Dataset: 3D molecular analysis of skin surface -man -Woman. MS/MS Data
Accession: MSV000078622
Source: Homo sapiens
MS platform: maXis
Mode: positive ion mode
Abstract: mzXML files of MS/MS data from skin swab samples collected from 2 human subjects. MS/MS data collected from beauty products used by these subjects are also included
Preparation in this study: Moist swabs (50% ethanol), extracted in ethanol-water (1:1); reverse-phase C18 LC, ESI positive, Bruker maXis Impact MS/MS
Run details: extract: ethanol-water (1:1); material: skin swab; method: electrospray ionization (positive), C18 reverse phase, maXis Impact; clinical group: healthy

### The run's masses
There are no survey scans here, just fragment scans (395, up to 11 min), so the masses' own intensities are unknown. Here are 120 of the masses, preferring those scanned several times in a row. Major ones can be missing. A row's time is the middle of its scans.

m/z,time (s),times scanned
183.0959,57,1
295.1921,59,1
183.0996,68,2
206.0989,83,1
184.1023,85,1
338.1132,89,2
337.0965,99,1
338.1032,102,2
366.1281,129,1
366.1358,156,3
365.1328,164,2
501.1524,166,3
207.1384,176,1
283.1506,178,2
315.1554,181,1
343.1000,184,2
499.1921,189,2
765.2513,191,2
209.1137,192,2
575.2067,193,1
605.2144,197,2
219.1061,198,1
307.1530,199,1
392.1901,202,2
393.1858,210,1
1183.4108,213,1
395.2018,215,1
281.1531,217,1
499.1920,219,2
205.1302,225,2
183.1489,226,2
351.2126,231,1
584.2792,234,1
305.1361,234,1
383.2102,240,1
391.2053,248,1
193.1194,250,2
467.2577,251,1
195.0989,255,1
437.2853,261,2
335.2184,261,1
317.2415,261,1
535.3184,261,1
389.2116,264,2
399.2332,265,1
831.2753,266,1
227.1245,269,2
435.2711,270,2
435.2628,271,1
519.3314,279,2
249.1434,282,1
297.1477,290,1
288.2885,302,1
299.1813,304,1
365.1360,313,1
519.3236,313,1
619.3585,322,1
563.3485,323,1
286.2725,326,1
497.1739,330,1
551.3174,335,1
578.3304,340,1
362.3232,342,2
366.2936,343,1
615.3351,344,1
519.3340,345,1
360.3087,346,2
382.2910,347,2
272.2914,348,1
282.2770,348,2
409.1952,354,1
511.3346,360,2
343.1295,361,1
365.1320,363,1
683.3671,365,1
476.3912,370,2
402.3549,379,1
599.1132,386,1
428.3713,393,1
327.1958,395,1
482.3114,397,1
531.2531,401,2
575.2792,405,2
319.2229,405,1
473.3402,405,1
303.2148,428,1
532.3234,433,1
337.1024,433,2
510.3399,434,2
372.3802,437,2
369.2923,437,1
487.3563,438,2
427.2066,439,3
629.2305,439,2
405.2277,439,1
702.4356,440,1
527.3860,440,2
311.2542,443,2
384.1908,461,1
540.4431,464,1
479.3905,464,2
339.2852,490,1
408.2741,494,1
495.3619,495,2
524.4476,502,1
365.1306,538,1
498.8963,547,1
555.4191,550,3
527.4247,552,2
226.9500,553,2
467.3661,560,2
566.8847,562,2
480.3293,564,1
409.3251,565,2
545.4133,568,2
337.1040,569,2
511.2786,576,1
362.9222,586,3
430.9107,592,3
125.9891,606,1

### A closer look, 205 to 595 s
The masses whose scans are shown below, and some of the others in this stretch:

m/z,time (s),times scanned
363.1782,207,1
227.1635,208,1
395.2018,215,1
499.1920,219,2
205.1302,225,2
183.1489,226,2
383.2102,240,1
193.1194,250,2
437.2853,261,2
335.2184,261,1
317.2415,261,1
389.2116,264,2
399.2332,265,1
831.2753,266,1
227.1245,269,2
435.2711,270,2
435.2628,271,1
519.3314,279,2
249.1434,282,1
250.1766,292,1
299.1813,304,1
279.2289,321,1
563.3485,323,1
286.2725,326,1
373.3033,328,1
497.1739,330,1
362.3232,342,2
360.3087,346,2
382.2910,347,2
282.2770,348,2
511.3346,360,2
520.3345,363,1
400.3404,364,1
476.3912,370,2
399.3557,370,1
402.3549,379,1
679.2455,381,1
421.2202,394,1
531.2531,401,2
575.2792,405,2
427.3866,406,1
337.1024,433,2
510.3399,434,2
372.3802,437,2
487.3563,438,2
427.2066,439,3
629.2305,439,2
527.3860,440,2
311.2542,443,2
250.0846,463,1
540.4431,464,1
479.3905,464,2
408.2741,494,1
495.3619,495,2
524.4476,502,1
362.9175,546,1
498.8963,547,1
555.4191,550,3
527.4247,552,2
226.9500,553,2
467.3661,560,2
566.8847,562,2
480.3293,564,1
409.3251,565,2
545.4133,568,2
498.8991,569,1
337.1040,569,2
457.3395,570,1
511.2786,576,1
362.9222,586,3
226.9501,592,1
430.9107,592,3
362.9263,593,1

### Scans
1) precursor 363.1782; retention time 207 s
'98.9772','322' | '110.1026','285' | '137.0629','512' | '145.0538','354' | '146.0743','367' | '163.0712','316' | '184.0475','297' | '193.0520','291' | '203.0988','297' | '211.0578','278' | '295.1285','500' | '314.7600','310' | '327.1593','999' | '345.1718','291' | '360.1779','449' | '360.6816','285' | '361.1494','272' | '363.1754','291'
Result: Ion formula probably C20H27O6+. A better scan would help confirm this. Some main peaks are unassigned, so the spectrum may be mixed.

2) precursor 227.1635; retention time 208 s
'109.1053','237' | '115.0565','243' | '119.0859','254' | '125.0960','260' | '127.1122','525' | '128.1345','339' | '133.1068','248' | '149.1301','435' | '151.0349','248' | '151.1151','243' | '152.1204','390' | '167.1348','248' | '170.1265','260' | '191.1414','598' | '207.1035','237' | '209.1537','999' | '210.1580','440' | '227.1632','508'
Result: Ion formula probably C13H23O3+. Some main peaks are unassigned, so the spectrum may be mixed.

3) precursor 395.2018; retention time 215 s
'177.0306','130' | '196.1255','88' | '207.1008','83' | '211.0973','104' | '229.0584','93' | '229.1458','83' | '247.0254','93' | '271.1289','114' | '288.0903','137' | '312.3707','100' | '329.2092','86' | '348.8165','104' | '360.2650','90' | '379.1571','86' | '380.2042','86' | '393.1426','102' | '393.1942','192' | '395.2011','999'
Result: Ion formula probably C19H32NaO7+. This ion alone may not settle the call.

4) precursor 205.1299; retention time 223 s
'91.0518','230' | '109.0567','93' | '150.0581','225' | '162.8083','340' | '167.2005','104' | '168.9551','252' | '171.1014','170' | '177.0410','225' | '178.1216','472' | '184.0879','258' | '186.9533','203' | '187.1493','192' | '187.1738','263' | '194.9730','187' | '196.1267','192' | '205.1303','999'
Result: Ion formula probably C10H18N2NaO+. This ion alone may not settle the call. Some main peaks are unassigned, so the spectrum may be mixed.

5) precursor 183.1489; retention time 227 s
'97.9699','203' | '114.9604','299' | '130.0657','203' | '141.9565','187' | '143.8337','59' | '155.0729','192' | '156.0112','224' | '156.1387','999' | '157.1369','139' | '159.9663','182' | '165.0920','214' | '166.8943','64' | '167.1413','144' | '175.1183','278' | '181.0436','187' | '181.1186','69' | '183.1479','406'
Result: Ion formula C10H19N2O+; adduct and structure open. A better scan would help confirm this. Some main peaks are unassigned, so the spectrum may be mixed.

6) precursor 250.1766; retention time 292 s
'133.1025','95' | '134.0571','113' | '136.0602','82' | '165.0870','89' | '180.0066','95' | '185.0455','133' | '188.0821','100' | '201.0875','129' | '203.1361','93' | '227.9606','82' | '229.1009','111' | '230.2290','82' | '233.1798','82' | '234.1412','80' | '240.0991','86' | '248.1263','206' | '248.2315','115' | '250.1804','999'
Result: Ion formula probably C13H25NNaO2+. This ion alone may not settle the call.

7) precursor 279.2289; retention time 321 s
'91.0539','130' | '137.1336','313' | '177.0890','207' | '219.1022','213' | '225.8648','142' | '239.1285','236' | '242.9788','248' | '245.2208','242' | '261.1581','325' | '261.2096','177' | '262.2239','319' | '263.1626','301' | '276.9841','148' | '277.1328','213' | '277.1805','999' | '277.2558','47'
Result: Ion formula probably C16H32NaO2+. This ion alone may not settle the call. Some main peaks are unassigned, so the spectrum may be mixed.

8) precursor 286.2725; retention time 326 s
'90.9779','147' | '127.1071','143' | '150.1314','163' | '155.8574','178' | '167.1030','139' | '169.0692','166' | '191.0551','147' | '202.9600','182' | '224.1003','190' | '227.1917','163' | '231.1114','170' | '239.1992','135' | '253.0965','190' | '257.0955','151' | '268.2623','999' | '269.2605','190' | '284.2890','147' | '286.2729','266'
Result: Ion formula probably C17H36NO2+. Some main peaks are unassigned, so the spectrum may be mixed.

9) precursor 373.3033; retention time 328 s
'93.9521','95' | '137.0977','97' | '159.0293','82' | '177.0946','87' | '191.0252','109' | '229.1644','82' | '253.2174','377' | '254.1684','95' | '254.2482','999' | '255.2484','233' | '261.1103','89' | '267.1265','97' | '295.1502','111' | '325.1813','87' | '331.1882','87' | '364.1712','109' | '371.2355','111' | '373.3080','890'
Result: Ion formula probably C20H41N2O4+. The call may need more than this one scan. (p = 0.62).
Peak assignments: 373.3080 C20H41N2O4+ precursor | 254.2482 C16H32NO+ | 253.2174 C16H29O2+
Possible structures for C20H40N2O4 [M+H]+ (probability): CCCCCCCCCCCCCC(=O)NCCN(CCO)CC(=O)O (0.43) | not listed (0.57)

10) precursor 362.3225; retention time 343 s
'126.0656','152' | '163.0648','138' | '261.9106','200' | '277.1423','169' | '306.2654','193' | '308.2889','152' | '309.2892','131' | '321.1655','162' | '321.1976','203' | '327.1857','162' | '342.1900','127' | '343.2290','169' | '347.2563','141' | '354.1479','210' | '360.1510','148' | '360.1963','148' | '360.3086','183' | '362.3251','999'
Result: Ion formula probably C20H44NO4+. This ion alone may not settle the call. Some main peaks are unassigned, so the spectrum may be mixed.

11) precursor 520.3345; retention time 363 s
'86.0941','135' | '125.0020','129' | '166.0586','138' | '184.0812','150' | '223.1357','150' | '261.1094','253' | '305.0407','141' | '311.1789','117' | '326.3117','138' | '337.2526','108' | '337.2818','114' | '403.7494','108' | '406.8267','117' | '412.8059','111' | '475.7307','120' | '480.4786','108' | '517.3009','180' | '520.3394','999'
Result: Ion formula probably C26H51NO7P+. A better scan would help confirm this.

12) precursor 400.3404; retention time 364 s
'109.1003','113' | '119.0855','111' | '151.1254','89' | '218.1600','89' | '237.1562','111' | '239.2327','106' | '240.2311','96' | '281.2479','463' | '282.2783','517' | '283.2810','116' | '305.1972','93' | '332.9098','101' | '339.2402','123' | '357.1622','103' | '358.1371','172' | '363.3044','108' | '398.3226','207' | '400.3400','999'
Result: Ion formula probably C23H46NO4+.

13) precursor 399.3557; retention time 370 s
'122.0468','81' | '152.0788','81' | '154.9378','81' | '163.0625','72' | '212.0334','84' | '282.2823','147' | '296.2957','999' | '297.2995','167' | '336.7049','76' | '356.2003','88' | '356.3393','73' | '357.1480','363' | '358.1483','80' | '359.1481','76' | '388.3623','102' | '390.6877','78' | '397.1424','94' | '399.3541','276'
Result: Ion formula probably C23H47N2O3+. (p = 0.62).
Peak assignments: 399.3541 C23H47N2O3+ precursor | 296.2957 C19H38NO+
Possible structures for C23H46N2O3 [M+H]+ (probability): pendecamaine, CCCCCCCCCCCCCCCC(=O)NCCC[N+](C)(C)CC(=O)[O-] (0.47) | not listed (0.53)

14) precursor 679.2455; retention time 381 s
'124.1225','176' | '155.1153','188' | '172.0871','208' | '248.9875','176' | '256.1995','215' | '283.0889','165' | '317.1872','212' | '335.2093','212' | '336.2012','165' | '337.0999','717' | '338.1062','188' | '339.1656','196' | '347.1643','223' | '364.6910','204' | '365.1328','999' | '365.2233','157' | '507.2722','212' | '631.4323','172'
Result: Ion formula probably C35H35N8O5S+. (p = 0.58).
Peak assignments: 507.2722 C32H35N4O2+ | 172.0871 C10H10N3+
Possible structures for C35H34N8O5S [M+H]+ (probability): [C-]#[N+]C(=Cc1cc2c(s1)-c1ccc(N(C)CCOC(=O)NCc3ccc(COc4nc(N)nc5nc[nH]c45)cc3)cc1C2(C)C)C(=O)OC (0.20) | COC(=O)C(C#N)=Cc1cc2c(s1)-c1ccc(N(C)CCOC(=O)NCc3ccc(COc4nc(N)nc5nc[nH]c45)cc3)cc1C2(C)C (0.07) | not listed (0.73)

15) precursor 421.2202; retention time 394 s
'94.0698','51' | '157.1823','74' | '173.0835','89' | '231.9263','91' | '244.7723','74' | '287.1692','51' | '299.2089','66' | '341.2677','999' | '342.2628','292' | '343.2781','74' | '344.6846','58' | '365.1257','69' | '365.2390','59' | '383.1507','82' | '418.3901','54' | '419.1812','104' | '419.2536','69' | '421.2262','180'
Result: C18H38NaO7S+; most likely C18H38O7S as [M+Na]+. No structure assigned. A better scan would help confirm this. (p = 0.79).
Peak assignments: 421.2262 C18H38NaO7S+ precursor | 341.2677 C18H38NaO4+ | 287.1692 C15H27O3S+
Possible structures for C18H38O7S [M+Na]+ (probability): 2-[2-(2-dodecoxyethoxy)ethoxy]ethyl hydrogen sulfate, CCCCCCCCCCCCOCCOCCOCCOS(=O)(=O)O (0.40) | not listed (0.60)

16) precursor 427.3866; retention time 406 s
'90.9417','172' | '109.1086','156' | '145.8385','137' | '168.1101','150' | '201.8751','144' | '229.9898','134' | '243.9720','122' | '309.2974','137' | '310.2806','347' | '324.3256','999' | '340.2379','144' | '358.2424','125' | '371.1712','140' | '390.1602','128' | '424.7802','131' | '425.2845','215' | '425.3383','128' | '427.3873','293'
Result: Ion formula probably C25H51N2O3+. The call may need more than this one scan. Some main peaks are unassigned, so the spectrum may be mixed.

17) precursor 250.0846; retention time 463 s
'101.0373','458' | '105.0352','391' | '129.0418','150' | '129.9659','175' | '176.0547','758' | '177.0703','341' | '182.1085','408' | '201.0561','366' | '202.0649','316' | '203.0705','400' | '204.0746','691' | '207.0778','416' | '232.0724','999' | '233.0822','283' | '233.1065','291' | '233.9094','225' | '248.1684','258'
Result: Ion formula C16H12NO2+; adduct and structure open. A better scan would help confirm this.

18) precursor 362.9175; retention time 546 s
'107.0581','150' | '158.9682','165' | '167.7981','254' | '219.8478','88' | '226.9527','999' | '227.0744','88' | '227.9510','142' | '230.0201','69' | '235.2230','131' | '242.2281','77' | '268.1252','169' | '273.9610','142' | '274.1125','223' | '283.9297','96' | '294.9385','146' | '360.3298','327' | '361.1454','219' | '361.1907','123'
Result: Reads as inorganic or metal-containing ion. A better scan would help confirm this. (p = 0.75)

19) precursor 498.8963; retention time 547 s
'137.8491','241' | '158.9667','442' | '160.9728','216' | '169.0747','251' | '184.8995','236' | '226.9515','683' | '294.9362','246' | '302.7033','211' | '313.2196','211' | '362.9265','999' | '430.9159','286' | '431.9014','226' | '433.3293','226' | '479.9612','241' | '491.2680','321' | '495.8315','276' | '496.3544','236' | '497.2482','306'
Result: Reads as inorganic or metal-containing ion. (p = 0.65)

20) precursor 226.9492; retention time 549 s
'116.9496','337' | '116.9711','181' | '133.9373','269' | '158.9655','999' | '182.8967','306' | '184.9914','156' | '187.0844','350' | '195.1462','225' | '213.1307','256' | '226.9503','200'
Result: Reads as salt cluster ion. (p = 0.65)

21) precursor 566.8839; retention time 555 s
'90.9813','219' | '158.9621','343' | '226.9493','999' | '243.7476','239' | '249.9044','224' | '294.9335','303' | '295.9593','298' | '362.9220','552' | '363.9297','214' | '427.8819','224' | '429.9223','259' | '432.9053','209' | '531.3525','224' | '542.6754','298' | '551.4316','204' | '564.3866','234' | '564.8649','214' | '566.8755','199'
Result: Reads as salt cluster ion. (p = 0.65)

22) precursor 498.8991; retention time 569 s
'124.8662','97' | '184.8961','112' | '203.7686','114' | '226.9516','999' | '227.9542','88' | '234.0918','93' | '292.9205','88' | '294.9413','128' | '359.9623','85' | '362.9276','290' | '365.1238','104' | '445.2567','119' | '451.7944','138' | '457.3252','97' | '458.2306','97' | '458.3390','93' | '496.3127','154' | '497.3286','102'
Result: Reads as salt cluster ion. (p = 0.65)

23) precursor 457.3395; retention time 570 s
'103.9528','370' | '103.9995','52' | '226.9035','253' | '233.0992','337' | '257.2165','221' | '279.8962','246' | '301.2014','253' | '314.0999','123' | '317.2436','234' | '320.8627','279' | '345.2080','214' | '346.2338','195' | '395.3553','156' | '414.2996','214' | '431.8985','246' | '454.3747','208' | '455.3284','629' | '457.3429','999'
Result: Ion formula probably C24H51NaO4P+. A better scan would help confirm this. Some main peaks are unassigned, so the spectrum may be mixed.

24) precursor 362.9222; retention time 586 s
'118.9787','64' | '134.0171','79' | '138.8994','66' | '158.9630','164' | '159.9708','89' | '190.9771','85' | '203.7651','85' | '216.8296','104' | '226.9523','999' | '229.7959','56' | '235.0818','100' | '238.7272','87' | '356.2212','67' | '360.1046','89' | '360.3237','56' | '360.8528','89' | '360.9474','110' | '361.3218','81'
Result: Reads as inorganic or metal-containing ion. A better scan would help confirm this. (p = 0.73)

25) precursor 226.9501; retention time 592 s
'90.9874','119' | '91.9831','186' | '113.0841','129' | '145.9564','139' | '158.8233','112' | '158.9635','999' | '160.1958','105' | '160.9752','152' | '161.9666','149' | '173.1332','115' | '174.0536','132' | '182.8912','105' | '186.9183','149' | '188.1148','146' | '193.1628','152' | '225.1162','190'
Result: Reads as salt cluster ion. (p = 0.65)

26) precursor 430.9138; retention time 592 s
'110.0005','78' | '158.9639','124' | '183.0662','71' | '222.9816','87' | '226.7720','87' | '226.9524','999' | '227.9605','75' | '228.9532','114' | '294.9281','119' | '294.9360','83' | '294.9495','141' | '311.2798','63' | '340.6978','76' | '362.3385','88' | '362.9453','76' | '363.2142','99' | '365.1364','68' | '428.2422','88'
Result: Reads as salt cluster ion. (p = 0.65)

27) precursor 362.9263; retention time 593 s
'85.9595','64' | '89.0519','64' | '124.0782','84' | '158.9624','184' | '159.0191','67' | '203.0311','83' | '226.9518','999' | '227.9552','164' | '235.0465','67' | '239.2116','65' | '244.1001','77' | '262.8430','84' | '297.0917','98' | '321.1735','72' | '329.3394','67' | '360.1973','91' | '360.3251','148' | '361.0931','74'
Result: Reads as salt cluster ion. A better scan would help confirm this. (p = 0.74)

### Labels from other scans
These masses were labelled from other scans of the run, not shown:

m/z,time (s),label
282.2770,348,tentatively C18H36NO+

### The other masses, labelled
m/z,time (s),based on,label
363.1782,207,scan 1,tentatively C20H27O6+ (the spectrum may be mixed)
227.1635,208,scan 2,tentatively C13H23O3+ (the spectrum may be mixed)
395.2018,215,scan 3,tentatively C19H32NaO7+
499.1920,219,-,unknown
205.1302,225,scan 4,tentatively C10H18N2NaO+ (the spectrum may be mixed)
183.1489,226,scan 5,probably C10H19N2O+ (the spectrum may be mixed)
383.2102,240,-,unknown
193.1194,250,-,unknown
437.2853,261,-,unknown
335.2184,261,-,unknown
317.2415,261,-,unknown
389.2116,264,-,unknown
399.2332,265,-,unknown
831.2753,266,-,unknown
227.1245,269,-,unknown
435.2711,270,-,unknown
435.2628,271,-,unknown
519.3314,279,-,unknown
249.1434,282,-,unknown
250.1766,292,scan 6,tentatively C13H25NNaO2+
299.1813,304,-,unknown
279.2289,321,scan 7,tentatively C16H32NaO2+ (the spectrum may be mixed)
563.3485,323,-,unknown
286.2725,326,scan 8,tentatively C17H36NO2+ (the spectrum may be mixed)
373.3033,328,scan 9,tentatively C20H41N2O4+
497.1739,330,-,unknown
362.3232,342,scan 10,tentatively C20H44NO4+ (the spectrum may be mixed)
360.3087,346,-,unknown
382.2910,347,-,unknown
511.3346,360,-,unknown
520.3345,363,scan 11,tentatively C26H51NO7P+
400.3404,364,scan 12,tentatively C23H46NO4+
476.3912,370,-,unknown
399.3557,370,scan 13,tentatively C23H47N2O3+
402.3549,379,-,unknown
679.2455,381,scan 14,tentatively C35H35N8O5S+
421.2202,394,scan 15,probably C18H38O7S [M+Na]+
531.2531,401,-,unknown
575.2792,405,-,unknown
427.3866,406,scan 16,tentatively C25H51N2O3+ (the spectrum may be mixed)
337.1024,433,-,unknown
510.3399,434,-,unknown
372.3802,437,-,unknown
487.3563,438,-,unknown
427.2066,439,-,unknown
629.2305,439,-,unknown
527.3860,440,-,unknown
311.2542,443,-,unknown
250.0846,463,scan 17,probably C16H12NO2+
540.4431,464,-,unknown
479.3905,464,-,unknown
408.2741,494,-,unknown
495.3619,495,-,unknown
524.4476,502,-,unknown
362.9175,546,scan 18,probably an inorganic or metal-containing ion
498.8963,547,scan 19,probably an inorganic or metal-containing ion
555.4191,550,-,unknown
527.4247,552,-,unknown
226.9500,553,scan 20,probably a salt cluster ion
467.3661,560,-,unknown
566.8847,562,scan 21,probably a salt cluster ion
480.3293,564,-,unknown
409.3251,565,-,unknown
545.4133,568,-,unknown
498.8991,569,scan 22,probably a salt cluster ion
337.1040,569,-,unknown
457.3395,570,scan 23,tentatively C24H51NaO4P+ (the spectrum may be mixed)
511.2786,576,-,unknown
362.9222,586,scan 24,probably an inorganic or metal-containing ion
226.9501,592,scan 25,probably a salt cluster ion
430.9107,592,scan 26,probably a salt cluster ion
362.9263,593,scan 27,probably a salt cluster ion